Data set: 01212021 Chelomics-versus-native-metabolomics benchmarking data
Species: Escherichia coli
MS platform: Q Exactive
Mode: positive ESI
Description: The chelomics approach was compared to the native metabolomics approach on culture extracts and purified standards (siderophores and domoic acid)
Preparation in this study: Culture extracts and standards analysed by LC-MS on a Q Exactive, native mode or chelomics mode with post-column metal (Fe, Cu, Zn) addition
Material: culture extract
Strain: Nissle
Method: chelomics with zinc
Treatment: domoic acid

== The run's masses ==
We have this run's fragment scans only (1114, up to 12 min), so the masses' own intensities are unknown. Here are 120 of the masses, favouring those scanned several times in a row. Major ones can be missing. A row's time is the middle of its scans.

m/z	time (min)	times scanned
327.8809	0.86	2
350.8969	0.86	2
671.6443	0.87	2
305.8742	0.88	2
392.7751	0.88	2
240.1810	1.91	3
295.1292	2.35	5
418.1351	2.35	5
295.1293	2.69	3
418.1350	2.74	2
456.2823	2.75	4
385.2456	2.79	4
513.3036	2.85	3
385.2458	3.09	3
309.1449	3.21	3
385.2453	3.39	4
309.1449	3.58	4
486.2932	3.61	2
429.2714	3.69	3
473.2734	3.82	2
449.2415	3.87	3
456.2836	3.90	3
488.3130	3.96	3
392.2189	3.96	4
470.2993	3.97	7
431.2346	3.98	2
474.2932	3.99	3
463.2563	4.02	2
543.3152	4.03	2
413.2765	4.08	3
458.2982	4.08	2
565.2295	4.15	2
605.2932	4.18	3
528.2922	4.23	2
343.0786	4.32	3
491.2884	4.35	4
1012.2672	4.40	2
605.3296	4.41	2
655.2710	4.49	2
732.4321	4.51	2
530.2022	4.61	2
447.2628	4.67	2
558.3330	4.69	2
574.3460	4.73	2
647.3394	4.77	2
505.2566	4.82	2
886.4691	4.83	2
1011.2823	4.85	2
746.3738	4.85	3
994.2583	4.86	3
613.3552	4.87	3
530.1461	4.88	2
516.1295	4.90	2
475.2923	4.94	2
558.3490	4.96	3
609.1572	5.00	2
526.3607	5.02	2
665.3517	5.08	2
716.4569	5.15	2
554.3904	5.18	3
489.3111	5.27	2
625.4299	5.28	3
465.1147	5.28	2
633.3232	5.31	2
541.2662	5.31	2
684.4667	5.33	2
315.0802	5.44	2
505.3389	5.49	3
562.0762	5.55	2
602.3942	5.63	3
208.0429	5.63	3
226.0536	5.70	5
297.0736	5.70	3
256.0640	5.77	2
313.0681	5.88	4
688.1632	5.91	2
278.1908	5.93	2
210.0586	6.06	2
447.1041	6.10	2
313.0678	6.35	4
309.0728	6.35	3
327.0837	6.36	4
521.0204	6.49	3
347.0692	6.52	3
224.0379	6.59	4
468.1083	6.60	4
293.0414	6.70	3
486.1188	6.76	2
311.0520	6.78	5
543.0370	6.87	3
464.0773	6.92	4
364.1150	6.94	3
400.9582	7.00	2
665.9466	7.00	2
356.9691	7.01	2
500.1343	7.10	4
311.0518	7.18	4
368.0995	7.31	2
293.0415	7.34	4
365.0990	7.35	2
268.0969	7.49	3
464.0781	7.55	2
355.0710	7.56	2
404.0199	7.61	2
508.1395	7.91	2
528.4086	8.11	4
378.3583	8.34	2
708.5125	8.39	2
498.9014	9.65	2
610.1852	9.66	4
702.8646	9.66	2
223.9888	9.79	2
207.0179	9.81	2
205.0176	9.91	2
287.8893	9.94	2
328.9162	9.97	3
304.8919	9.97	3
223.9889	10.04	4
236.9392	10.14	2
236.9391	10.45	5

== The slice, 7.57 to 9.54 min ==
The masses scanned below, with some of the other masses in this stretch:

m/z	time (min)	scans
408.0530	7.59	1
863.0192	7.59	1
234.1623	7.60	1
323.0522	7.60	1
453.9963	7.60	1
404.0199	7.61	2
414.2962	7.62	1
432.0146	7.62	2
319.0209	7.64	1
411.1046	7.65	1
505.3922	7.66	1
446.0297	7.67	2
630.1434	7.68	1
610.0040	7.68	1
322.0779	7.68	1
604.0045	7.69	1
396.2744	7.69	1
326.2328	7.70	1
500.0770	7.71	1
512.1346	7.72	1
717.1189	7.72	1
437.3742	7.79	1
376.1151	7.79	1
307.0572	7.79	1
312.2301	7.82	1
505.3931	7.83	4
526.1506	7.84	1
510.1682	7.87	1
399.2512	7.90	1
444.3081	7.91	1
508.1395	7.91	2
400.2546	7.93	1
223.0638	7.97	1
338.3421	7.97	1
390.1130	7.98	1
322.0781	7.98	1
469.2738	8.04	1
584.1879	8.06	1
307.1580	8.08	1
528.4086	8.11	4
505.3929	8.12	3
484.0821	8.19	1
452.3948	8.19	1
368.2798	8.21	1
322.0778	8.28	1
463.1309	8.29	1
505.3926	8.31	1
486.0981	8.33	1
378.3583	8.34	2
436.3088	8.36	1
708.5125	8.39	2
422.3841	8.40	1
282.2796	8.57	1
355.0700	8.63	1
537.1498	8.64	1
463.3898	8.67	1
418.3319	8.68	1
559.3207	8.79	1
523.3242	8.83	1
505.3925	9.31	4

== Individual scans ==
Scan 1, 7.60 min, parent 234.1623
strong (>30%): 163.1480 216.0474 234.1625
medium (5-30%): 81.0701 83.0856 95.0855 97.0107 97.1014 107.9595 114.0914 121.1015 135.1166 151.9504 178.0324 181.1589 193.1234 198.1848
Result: Mass differences fit HCl to 198.1848. Small ions: 163.1480 C12H19+, 121.1015 C9H13+, 114.0914 C6H12NO+, 97.1014 C7H13+, 83.0856 C6H11+.

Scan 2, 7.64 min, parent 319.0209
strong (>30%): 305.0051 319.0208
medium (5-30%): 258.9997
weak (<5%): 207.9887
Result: Likely formula C14H10N2O3S2 ([M+H]+, ion C14H11N2O3S2+). Estimated probability 0.80.

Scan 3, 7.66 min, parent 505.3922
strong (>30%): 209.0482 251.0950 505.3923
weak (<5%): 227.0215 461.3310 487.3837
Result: Formula candidates: C28H57O5S+ 0.29; C30H54N2O2P+ 0.25.

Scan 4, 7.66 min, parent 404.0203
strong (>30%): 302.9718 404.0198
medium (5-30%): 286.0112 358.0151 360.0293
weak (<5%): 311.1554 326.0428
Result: Mass differences fit CH2O2 to 358.0151. Assigned product ions: 358.0151 C16H12N3OS3+, 302.9718 C13H7N2OS3+. Likely formula C17H13N3O3S3 ([M+H]+, ion C17H14N3O3S3+). Estimated probability 0.76.
Structure candidates for C17H13N3O3S3 [M+H]+, most likely first: CC1(C(=O)O)CSC(c2csc(-c3csc(-c4ccccc4O)n3)n2)=N1 (in silico), p=0.15 | something else, p=0.85

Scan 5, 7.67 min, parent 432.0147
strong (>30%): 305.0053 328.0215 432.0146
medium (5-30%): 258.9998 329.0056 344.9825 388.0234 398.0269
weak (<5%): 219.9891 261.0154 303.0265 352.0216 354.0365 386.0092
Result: Mass differences fit H2S to 398.0269. Formula candidates: C17H10N3O9S+ 0.19.

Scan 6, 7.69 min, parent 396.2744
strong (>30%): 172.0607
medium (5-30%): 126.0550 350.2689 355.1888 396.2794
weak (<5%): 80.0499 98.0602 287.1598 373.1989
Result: Fragment formulas: 350.2689 C21H36NO3+, 172.0607 C7H10NO4+, 126.0550 C6H8NO2+, 98.0602 C5H8NO+. Best ion formula, uncertain: C22H38NO5+. Estimated probability 0.88.

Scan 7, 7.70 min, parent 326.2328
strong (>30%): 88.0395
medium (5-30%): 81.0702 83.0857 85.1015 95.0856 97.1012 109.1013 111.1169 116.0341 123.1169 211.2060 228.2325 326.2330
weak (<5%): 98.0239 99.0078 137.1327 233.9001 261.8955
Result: Assigned ions: 228.2325 C14H30NO+, 211.2060 C14H27O+, 109.1013 C8H13+, 95.0856 C7H11+, 88.0395 C3H6NO2+, 81.0702 C6H9+. Ion formula C18H32NO4+; adduct and structure open. Estimated probability 1.00.

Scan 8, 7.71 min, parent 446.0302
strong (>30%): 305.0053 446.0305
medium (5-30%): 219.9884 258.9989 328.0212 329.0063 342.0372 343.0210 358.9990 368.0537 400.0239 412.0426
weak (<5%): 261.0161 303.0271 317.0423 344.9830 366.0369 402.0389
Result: Mass differences fit H2S to 412.0426, CH2O2 to 400.0239. Fragment formulas: 342.0372 C16H12N3O2S2+, 305.0053 C13H9N2O3S2+. Best ion formula, uncertain: C19H16N3O4S3+. Estimated probability 0.71.

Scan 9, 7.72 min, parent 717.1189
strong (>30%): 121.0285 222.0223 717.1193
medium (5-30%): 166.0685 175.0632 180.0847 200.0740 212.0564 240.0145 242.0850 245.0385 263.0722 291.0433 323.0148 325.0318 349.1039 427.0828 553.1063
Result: No confident match or formula.

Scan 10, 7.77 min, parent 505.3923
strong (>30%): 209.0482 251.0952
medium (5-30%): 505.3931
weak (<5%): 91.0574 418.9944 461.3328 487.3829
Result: Formula candidates: C28H57O5S+ 0.54; C31H54ClN2O+ 0.10. The first would be C28H56O5S as [M+H]+.

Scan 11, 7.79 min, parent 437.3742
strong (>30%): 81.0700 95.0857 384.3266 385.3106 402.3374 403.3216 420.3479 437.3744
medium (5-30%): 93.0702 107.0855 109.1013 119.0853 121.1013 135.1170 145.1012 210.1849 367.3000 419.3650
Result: Fragment formulas: 420.3479 C26H46NO3+, 402.3374 C26H44NO2+, 384.3266 C26H42NO+, 95.0857 C7H11+. Formula C26H48N2O3 ([M+H]+), rings plus double bonds: 4. No structure assigned.

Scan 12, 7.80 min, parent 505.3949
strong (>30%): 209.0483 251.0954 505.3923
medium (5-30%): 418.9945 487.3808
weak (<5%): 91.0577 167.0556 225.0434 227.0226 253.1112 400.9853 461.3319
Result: Formula candidates: C28H57O5S+ 0.09.

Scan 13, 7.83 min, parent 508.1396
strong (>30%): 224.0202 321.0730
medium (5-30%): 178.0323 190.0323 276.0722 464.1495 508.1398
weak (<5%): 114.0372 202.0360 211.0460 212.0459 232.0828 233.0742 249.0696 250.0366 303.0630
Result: Fragments: 464.1495 C22H30N3O2S3+, 321.0730 C15H17N2O2S2+, 276.0722 C11H18NO3S2+, 224.0202 C10H10NOS2+, 190.0323 C10H8NOS+, 178.0323 C9H8NOS+. Likely formula C23H29N3O4S3 ([M+H]+, ion C23H30N3O4S3+). Estimated probability 0.86. Likely class: Carboxylic acids and derivatives.

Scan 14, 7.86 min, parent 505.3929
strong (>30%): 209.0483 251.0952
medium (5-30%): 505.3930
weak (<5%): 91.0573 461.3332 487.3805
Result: Formula candidates: C28H57O5S+ 0.44.

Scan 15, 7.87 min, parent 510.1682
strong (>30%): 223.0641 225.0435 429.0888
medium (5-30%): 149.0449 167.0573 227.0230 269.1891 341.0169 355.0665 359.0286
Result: Likely siloxane background ion. Estimated probability 0.95.

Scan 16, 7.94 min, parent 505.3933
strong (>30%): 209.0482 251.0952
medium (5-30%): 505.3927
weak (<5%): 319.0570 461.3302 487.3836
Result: Formula candidates: C28H57O5S+ 0.54. The first would be C28H56O5S as [M+H]+. Under C28H57O5S+: fragment formulas: 251.0952 C10H19O5S+, 209.0482 C7H13O5S+.

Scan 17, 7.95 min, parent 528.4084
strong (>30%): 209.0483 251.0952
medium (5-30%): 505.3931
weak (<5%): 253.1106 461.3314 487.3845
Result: Formula candidates: C30H58NO4S+ 0.08.

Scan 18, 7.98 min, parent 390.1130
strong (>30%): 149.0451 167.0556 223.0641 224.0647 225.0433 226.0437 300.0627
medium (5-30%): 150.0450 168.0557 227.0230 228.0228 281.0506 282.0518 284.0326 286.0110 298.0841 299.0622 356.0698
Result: Likely siloxane background ion. Estimated probability 0.95.

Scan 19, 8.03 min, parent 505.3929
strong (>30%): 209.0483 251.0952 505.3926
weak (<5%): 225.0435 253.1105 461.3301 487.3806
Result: Formula candidates: C28H57O5S+ 0.68. The first would be C28H56O5S as [M+H]+. Under C28H57O5S+: assigned product ions: 251.0952 C10H19O5S+, 209.0483 C7H13O5S+.

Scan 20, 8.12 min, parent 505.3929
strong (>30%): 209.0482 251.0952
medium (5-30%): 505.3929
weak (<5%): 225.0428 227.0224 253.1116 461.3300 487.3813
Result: Formula candidates: C28H57O5S+ 0.78. The first would be C28H56O5S as [M+H]+.

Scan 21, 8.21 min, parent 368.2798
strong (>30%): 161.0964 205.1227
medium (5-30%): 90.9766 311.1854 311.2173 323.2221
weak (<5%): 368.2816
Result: Mass differences fit C2H7N to 323.2221. Formula candidates: C21H38NO4+ 0.16.

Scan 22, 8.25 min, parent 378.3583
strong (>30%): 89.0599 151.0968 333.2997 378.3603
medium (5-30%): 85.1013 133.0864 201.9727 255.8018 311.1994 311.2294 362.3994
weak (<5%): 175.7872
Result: Mass differences fit C2H7N to 333.2997. Tentatively 2-[2-(2-pentadecoxyethoxy)ethoxy]ethanol, CCCCCCCCCCCCCCCOCCOCCOCCO or a related isomer (C21H44O4, [M+NH4]+). Estimated probability 0.60.

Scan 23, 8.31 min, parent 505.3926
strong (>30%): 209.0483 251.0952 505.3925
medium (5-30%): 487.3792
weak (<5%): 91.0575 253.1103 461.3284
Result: Formula candidates: C28H57O5S+ 0.54; C30H54N2O2P+ 0.28. The first would be C28H56O5S as [M+H]+.

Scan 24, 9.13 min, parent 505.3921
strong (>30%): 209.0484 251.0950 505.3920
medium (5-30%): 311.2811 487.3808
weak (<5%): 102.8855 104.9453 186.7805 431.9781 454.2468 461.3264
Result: Formula candidates: C30H54N2O2P+ 0.23; C28H57O5S+ 0.19.

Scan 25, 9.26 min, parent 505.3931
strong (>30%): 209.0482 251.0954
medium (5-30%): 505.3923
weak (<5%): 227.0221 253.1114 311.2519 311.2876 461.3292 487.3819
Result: Formula candidates: C30H54N2O2P+ 0.08.

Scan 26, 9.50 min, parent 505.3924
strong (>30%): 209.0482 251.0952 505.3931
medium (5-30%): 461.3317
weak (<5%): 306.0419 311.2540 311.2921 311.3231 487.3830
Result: Formula candidates: C28H57O5S+ 0.46; C30H54N2O2P+ 0.19.

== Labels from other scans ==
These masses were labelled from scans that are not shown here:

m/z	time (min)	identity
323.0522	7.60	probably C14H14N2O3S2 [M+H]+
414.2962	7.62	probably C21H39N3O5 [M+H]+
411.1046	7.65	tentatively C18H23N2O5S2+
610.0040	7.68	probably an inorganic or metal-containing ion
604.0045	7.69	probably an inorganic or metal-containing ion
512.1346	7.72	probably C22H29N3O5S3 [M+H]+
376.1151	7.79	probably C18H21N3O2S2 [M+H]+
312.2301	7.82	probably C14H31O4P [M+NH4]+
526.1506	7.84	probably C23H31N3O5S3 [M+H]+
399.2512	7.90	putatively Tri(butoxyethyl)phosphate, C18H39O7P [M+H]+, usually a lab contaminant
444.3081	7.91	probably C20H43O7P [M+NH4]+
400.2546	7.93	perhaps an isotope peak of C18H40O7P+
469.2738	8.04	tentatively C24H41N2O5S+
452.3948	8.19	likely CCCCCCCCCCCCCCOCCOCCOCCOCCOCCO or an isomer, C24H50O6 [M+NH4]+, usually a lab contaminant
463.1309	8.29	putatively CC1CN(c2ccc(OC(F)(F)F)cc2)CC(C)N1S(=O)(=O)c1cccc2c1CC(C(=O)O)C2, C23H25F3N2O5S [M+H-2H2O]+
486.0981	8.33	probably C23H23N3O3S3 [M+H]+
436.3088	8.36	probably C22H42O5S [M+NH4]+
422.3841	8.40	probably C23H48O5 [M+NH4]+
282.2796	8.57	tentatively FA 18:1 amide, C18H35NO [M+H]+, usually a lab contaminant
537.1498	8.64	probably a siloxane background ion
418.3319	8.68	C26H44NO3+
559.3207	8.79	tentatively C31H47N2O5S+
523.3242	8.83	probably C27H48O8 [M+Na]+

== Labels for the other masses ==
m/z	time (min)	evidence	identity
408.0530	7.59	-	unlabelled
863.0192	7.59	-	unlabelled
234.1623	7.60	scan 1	unlabelled
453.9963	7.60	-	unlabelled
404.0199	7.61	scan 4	probably C17H13N3O3S3 [M+H]+
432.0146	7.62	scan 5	unlabelled
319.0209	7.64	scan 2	probably C14H10N2O3S2 [M+H]+
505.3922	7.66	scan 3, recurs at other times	unlabelled (perhaps background, or a peak's tail)
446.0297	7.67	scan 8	tentatively C19H16N3O4S3+
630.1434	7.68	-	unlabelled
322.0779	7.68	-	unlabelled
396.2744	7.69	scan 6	tentatively C22H38NO5+
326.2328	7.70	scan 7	C18H32NO4+
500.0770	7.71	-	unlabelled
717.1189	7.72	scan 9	unlabelled
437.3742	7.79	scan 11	probably C26H48N2O3 [M+H]+
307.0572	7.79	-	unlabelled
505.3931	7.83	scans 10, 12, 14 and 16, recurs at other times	unlabelled (perhaps background, or a peak's tail)
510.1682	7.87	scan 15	probably a siloxane background ion
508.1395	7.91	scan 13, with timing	probably [M+H-H2O]+ of the molecule that gives 526.1506 (C23H31N3O5S3)
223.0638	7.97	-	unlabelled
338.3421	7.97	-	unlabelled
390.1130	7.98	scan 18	probably a siloxane background ion
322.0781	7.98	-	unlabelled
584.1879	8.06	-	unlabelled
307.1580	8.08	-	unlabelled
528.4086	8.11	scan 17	unlabelled
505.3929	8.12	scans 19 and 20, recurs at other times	unlabelled (perhaps background, or a peak's tail)
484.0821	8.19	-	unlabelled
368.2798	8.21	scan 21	unlabelled
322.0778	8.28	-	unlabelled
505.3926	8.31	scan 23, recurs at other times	unlabelled (perhaps background, or a peak's tail)
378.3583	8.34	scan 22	tentatively 2-[2-(2-pentadecoxyethoxy)ethoxy]ethanol or an isomer, C21H44O4 [M+NH4]+, usually a lab contaminant
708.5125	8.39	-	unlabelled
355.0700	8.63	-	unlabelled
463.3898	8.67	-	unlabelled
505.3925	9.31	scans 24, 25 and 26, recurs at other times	unlabelled (perhaps background, or a peak's tail)

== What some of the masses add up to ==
- At 7.84 min, 2 masses probably come from one molecule, C23H31N3O5S3: 526.1506 [M+H]+ and 508.1395 [M+H-H2O]+.